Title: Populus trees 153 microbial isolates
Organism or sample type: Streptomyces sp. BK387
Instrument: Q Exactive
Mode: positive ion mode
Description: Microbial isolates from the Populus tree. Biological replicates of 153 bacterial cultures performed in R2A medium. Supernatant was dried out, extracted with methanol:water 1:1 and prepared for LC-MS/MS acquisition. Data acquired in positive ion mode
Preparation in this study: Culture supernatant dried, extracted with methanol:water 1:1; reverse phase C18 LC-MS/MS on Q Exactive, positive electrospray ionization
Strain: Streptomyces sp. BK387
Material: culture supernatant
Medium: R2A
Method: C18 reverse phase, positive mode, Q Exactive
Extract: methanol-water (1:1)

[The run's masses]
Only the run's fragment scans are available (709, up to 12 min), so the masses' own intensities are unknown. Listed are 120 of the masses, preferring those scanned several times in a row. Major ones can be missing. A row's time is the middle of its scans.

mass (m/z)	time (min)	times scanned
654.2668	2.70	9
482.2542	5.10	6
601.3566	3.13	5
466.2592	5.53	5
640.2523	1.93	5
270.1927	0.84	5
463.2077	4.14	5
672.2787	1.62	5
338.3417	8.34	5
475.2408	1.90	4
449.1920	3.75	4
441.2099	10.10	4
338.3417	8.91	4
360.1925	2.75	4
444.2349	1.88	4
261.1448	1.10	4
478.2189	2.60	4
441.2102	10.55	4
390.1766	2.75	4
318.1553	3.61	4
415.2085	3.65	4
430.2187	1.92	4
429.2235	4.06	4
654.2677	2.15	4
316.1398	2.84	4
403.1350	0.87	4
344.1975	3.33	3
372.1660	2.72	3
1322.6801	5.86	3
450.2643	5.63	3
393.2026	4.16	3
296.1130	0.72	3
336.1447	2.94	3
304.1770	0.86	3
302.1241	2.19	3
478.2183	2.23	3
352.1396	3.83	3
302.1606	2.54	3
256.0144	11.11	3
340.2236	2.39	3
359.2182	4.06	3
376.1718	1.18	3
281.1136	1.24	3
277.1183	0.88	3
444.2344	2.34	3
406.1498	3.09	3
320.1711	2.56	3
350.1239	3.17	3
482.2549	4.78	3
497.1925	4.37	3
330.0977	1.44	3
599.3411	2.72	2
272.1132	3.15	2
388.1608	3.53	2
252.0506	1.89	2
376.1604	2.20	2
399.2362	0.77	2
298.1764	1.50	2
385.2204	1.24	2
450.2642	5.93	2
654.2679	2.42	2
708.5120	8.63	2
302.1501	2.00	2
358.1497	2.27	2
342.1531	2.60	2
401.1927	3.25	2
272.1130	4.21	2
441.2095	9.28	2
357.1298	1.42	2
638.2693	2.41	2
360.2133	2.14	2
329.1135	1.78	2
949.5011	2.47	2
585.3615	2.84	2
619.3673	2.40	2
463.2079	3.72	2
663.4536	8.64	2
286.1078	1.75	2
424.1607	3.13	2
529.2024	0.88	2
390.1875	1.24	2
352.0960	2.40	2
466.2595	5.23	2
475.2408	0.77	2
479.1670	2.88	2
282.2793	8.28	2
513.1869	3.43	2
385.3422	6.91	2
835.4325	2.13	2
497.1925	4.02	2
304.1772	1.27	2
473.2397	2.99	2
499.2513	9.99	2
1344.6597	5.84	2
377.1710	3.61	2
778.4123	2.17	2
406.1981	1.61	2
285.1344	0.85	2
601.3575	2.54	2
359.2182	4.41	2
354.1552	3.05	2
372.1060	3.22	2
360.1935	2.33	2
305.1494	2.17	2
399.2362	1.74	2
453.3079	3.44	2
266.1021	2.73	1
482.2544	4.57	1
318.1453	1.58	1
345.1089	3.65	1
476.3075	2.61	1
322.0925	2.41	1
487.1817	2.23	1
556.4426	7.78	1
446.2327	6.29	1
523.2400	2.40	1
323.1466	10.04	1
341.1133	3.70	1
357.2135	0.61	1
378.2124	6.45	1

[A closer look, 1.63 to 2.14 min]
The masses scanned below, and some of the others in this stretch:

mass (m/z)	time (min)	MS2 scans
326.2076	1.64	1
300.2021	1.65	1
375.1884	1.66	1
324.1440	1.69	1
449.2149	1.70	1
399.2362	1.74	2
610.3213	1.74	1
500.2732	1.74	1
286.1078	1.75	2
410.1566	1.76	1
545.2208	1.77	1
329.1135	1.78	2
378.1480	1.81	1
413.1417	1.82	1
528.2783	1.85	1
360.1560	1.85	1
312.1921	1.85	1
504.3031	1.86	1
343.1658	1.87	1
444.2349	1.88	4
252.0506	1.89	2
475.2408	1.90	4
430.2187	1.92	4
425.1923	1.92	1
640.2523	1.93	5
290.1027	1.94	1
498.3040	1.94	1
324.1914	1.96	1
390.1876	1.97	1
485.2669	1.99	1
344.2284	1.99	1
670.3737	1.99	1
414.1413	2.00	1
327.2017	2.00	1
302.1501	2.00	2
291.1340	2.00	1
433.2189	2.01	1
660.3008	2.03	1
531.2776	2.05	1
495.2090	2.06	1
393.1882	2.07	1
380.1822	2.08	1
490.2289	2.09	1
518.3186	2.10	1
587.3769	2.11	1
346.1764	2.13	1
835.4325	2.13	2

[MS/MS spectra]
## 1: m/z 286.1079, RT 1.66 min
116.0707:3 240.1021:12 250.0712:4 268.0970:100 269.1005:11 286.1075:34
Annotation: C16H16NO4+; most likely C16H15NO4 as [M+H]+. No structure assigned. Confidence 0.95.
Candidates for C16H15NO4 [M+H]+, with the chance of each: Coumarin 343, O=C(O)c1cc2cc3c4c(c2oc1=O)CCCN4CCC3 (38%); Colletopyrandione, Cc1oc(=O)c(C2=Nc3ccccc3C2(C)O)c(O)c1C (3%); not listed (59%)

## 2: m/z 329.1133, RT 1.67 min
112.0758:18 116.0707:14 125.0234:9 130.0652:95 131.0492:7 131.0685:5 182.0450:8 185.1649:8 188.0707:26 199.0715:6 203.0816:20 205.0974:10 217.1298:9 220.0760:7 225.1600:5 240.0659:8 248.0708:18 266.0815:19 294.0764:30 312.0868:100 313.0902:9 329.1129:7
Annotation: C17H17N2O5+; most likely C17H16N2O5 as [M+H]+. No structure assigned. Confidence 0.95.

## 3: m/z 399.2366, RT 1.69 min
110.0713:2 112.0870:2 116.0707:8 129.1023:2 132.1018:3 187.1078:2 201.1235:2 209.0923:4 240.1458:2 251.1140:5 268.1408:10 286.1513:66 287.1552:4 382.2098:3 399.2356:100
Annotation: C17H31N6O5+; most likely C17H30N6O5 as [M+H]+. No structure assigned. Confidence 0.95.

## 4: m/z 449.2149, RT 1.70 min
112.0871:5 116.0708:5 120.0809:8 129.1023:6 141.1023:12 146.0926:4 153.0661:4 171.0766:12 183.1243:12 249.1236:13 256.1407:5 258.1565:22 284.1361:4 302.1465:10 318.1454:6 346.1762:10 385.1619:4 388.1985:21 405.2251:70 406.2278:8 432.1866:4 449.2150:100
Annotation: Fragments: 405.2251 C19H29N6O4+, 388.1985 C19H26N5O4+, 258.1565 C10H20N5O3+. C20H29N6O6+; most likely C20H28N6O6 as [M+H]+. No structure assigned. Confidence 0.95.

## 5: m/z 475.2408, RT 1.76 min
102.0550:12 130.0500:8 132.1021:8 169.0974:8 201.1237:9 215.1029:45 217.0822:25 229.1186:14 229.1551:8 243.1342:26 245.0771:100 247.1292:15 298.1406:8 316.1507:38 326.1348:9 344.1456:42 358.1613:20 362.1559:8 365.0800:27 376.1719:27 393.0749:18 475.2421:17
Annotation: Assigned ions: 376.1719 C15H26N3O8+, 344.1456 C14H22N3O7+, 316.1507 C13H22N3O6+, 245.0771 C9H13N2O6+, 243.1342 C11H19N2O4+, 215.1029 C9H15N2O4+. C20H35N4O9+; most likely C20H34N4O9 as [M+H]+. No structure assigned. Confidence 0.98. Class: Polypeptides.

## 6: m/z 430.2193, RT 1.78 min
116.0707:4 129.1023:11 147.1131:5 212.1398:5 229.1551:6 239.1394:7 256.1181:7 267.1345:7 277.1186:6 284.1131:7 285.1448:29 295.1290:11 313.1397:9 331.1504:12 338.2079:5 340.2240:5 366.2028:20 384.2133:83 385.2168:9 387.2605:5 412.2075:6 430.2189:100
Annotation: C19H32N3O8+; most likely C19H31N3O8 as [M+H]+. No structure assigned. Confidence 0.96. Class: Carboxylic acids and derivatives.

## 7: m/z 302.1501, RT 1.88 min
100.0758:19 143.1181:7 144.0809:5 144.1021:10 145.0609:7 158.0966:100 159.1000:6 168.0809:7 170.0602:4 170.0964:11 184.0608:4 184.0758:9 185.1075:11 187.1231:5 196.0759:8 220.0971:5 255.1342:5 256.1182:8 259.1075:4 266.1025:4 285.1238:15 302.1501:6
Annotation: C16H20N3O3+; most likely C16H19N3O3 as [M+H]+. No structure assigned. Confidence 0.96.
Candidates for C16H19N3O3 [M+H]+, with the chance of each: CC(NC(=O)C1Cc2c([nH]c3ccccc23)C(C)N1)C(=O)O (in silico) (16%); not listed (84%)

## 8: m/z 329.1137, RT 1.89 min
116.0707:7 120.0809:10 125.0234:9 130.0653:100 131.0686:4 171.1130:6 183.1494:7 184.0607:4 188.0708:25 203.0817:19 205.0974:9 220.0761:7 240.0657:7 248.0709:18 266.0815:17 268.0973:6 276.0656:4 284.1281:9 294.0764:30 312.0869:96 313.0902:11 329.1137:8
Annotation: C17H17N2O5+; most likely C17H16N2O5 as [M+H]+. No structure assigned. Confidence 0.97.

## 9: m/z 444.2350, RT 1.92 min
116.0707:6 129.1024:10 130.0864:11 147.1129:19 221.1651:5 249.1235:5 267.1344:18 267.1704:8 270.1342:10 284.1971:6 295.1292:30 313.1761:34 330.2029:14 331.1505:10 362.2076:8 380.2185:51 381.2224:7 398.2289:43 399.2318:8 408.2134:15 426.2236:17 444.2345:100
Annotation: C20H34N3O8+; most likely C20H33N3O8 as [M+H]+. No structure assigned. Confidence 0.93. Class: Carboxylic acids and derivatives.

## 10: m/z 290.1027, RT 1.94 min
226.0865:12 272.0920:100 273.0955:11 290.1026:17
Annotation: C15H16NO5+; most likely C15H15NO5 as [M+H]+. No structure assigned. Confidence 0.73.

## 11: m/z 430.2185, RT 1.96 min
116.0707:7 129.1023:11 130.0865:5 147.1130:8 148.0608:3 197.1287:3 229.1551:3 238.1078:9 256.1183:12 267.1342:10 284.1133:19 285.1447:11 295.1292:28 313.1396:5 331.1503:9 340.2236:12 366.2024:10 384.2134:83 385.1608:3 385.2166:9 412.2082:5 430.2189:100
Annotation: C19H32N3O8+; most likely C19H31N3O8 as [M+H]+. No structure assigned. Confidence 0.97.

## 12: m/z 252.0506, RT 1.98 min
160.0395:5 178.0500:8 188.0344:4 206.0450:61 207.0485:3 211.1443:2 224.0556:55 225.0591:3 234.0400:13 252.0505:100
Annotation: C11H10NO6+; most likely C11H9NO6 as [M+H]+. No structure assigned. Confidence 0.94.
Candidates for C11H9NO6 [M+H]+, with the chance of each: O=C(O)c1cc(C(=O)O)c2c(n1)C(O)C(O)C=C2 (in silico) (13%); not listed (87%)

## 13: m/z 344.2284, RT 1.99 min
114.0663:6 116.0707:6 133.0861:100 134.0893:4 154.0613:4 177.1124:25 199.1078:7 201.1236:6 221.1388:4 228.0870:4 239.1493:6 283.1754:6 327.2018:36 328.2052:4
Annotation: Likely heptaethylene glycol, OCCOCCOCCOCCOCCOCCOCCO (C14H30O8, [M+NH4]+). Confidence 0.80.
Candidates for C14H30O8 [M+NH4]+, with the chance of each: heptaethylene glycol, OCCOCCOCCOCCOCCOCCOCCO (80%); not listed (20%)

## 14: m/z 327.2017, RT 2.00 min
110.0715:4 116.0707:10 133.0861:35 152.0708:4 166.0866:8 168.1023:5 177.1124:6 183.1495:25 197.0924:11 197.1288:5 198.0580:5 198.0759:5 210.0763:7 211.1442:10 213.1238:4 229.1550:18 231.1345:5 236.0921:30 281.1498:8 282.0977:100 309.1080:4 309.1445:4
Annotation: Elutes with scan 13, and together they fit one molecule, C14H30O8, as [M+NH4]+ there and [M+H]+ here. The ion is then C14H31O8+.

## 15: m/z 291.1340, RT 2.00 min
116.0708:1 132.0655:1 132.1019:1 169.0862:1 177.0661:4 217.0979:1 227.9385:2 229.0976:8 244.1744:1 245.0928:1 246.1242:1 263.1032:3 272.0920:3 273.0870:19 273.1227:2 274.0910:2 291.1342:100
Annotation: Assigned ions: 273.1227 C15H17N2O3+, 263.1032 C13H15N2O4+, 229.0976 C13H13N2O2+, 177.0661 C9H9N2O2+, 169.0862 C9H13O3+, 132.0655 C5H10NO3+. Ion formula probably C15H19N2O4+.

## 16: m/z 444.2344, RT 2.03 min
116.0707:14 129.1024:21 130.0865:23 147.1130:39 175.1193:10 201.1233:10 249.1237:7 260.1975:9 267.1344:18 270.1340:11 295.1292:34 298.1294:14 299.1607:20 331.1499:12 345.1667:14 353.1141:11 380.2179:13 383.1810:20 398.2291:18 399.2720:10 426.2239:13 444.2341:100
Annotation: C20H34N3O8+; most likely C20H33N3O8 as [M+H]+. No structure assigned. Confidence 0.84.

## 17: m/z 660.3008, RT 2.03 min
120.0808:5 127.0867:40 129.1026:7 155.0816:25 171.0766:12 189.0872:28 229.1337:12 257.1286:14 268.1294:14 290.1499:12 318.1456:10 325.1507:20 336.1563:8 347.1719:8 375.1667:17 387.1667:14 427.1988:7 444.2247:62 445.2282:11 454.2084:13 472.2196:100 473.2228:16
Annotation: C30H42N7O10+; most likely C30H41N7O10 as [M+H]+. No structure assigned. Confidence 0.99.

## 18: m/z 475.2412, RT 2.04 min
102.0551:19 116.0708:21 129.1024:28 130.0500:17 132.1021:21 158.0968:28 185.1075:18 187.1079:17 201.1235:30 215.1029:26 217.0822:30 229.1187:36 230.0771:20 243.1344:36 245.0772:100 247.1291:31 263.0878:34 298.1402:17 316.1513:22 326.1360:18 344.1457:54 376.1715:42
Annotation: C20H35N4O9+; most likely C20H34N4O9 as [M+H]+. No structure assigned. Confidence 0.95. Class: Polypeptides.

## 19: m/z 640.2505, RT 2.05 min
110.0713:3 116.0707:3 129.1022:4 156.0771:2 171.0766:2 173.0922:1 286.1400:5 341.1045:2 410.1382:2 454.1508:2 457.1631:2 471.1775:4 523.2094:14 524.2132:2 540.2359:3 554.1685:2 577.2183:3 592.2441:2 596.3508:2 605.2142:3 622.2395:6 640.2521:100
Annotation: Formula candidates: C32H38N3O11+, score 0.49. Precursor loses H2O to 622.2395, H2O + NH3 to 605.2142. Fragments with one fitting formula: 171.0766 C7H11N2O3+, 156.0771 C6H10N3O2+, 129.1022 C6H13N2O+, 116.0707 C5H10NO2+, 110.0713 C5H8N3+. Possible markers: 110.0713 (histidine immonium).

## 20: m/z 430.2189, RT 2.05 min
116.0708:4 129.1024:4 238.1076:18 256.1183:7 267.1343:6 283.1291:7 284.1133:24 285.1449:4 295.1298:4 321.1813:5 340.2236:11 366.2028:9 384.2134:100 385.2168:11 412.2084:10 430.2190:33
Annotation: Fragment formulas: 384.2134 C18H30N3O6+, 340.2236 C17H30N3O4+, 284.1133 C13H18NO6+, 238.1076 C12H16NO4+. C19H32N3O8+; most likely C19H31N3O8 as [M+H]+. No structure assigned. Confidence 0.96.

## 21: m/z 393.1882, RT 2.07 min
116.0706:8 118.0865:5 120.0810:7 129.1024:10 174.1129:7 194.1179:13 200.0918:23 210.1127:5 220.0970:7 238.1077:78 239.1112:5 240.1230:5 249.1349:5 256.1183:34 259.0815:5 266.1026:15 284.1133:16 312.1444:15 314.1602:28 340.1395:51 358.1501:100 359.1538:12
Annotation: Formula candidates: C17H25N6O5+, score 0.18. Precursor loses H2O + NH3 to 358.1501. Fragments with one fitting formula: 174.1129 C8H16NO3+, 129.1024 C6H13N2O+, 120.0810 C8H10N+, 118.0865 C5H12NO2+, 116.0706 C5H10NO2+.

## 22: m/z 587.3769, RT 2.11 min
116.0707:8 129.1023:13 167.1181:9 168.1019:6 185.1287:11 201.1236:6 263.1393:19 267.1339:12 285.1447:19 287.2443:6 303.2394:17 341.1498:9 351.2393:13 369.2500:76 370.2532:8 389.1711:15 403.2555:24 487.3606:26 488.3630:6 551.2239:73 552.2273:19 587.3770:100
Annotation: Fragments with one fitting formula: 167.1181 C9H15N2O+, 129.1023 C6H13N2O+, 116.0707 C5H10NO2+.

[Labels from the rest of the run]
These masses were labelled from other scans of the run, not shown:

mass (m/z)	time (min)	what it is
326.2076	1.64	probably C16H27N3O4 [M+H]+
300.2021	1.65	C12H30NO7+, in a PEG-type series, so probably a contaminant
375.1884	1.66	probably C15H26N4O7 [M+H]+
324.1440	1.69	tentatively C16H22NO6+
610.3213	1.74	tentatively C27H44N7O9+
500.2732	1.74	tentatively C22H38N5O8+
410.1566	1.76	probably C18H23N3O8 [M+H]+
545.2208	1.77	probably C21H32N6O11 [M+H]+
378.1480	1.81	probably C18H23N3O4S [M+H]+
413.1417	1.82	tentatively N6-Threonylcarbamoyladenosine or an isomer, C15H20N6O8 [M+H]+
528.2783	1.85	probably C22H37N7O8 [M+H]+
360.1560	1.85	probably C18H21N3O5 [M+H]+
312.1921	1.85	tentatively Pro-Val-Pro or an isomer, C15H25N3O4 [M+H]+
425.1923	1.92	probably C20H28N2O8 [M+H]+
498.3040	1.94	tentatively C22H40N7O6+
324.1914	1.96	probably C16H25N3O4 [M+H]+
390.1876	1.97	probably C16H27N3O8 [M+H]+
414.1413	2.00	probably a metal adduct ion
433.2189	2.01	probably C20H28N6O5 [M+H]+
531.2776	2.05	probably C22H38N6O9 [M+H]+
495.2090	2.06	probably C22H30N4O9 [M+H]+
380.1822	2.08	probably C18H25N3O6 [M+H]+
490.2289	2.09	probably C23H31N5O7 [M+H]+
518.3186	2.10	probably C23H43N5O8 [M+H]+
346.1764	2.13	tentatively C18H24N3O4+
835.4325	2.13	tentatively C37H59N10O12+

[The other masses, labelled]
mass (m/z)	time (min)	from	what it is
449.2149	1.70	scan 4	probably C20H28N6O6 [M+H]+
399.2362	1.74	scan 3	probably C17H30N6O5 [M+H]+
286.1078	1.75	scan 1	probably C16H15NO4 [M+H]+
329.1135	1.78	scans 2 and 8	probably C17H16N2O5 [M+H]+
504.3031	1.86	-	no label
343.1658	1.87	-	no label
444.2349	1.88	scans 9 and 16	probably C20H33N3O8 [M+H]+
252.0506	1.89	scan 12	probably C11H9NO6 [M+H]+
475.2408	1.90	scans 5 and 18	probably C20H34N4O9 [M+H]+
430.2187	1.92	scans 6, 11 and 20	probably C19H31N3O8 [M+H]+
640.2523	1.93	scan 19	no label
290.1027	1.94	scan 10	probably C15H15NO5 [M+H]+
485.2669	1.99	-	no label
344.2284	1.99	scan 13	likely heptaethylene glycol, C14H30O8 [M+NH4]+, usually a lab contaminant
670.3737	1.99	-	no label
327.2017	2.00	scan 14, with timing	probably [M+H]+ of the molecule that gives 344.2284 (likely heptaethylene glycol), usually a lab contaminant
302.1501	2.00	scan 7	probably C16H19N3O3 [M+H]+
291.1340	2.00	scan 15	tentatively C15H19N2O4+
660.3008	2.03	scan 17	probably C30H41N7O10 [M+H]+
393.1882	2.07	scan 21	no label
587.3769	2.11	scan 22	no label

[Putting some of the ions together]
- At 1.99 min, 2 masses probably come from one molecule, likely heptaethylene glycol (C14H30O8), usually a lab contaminant: 344.2284 [M+NH4]+ and 327.2017 [M+H]+.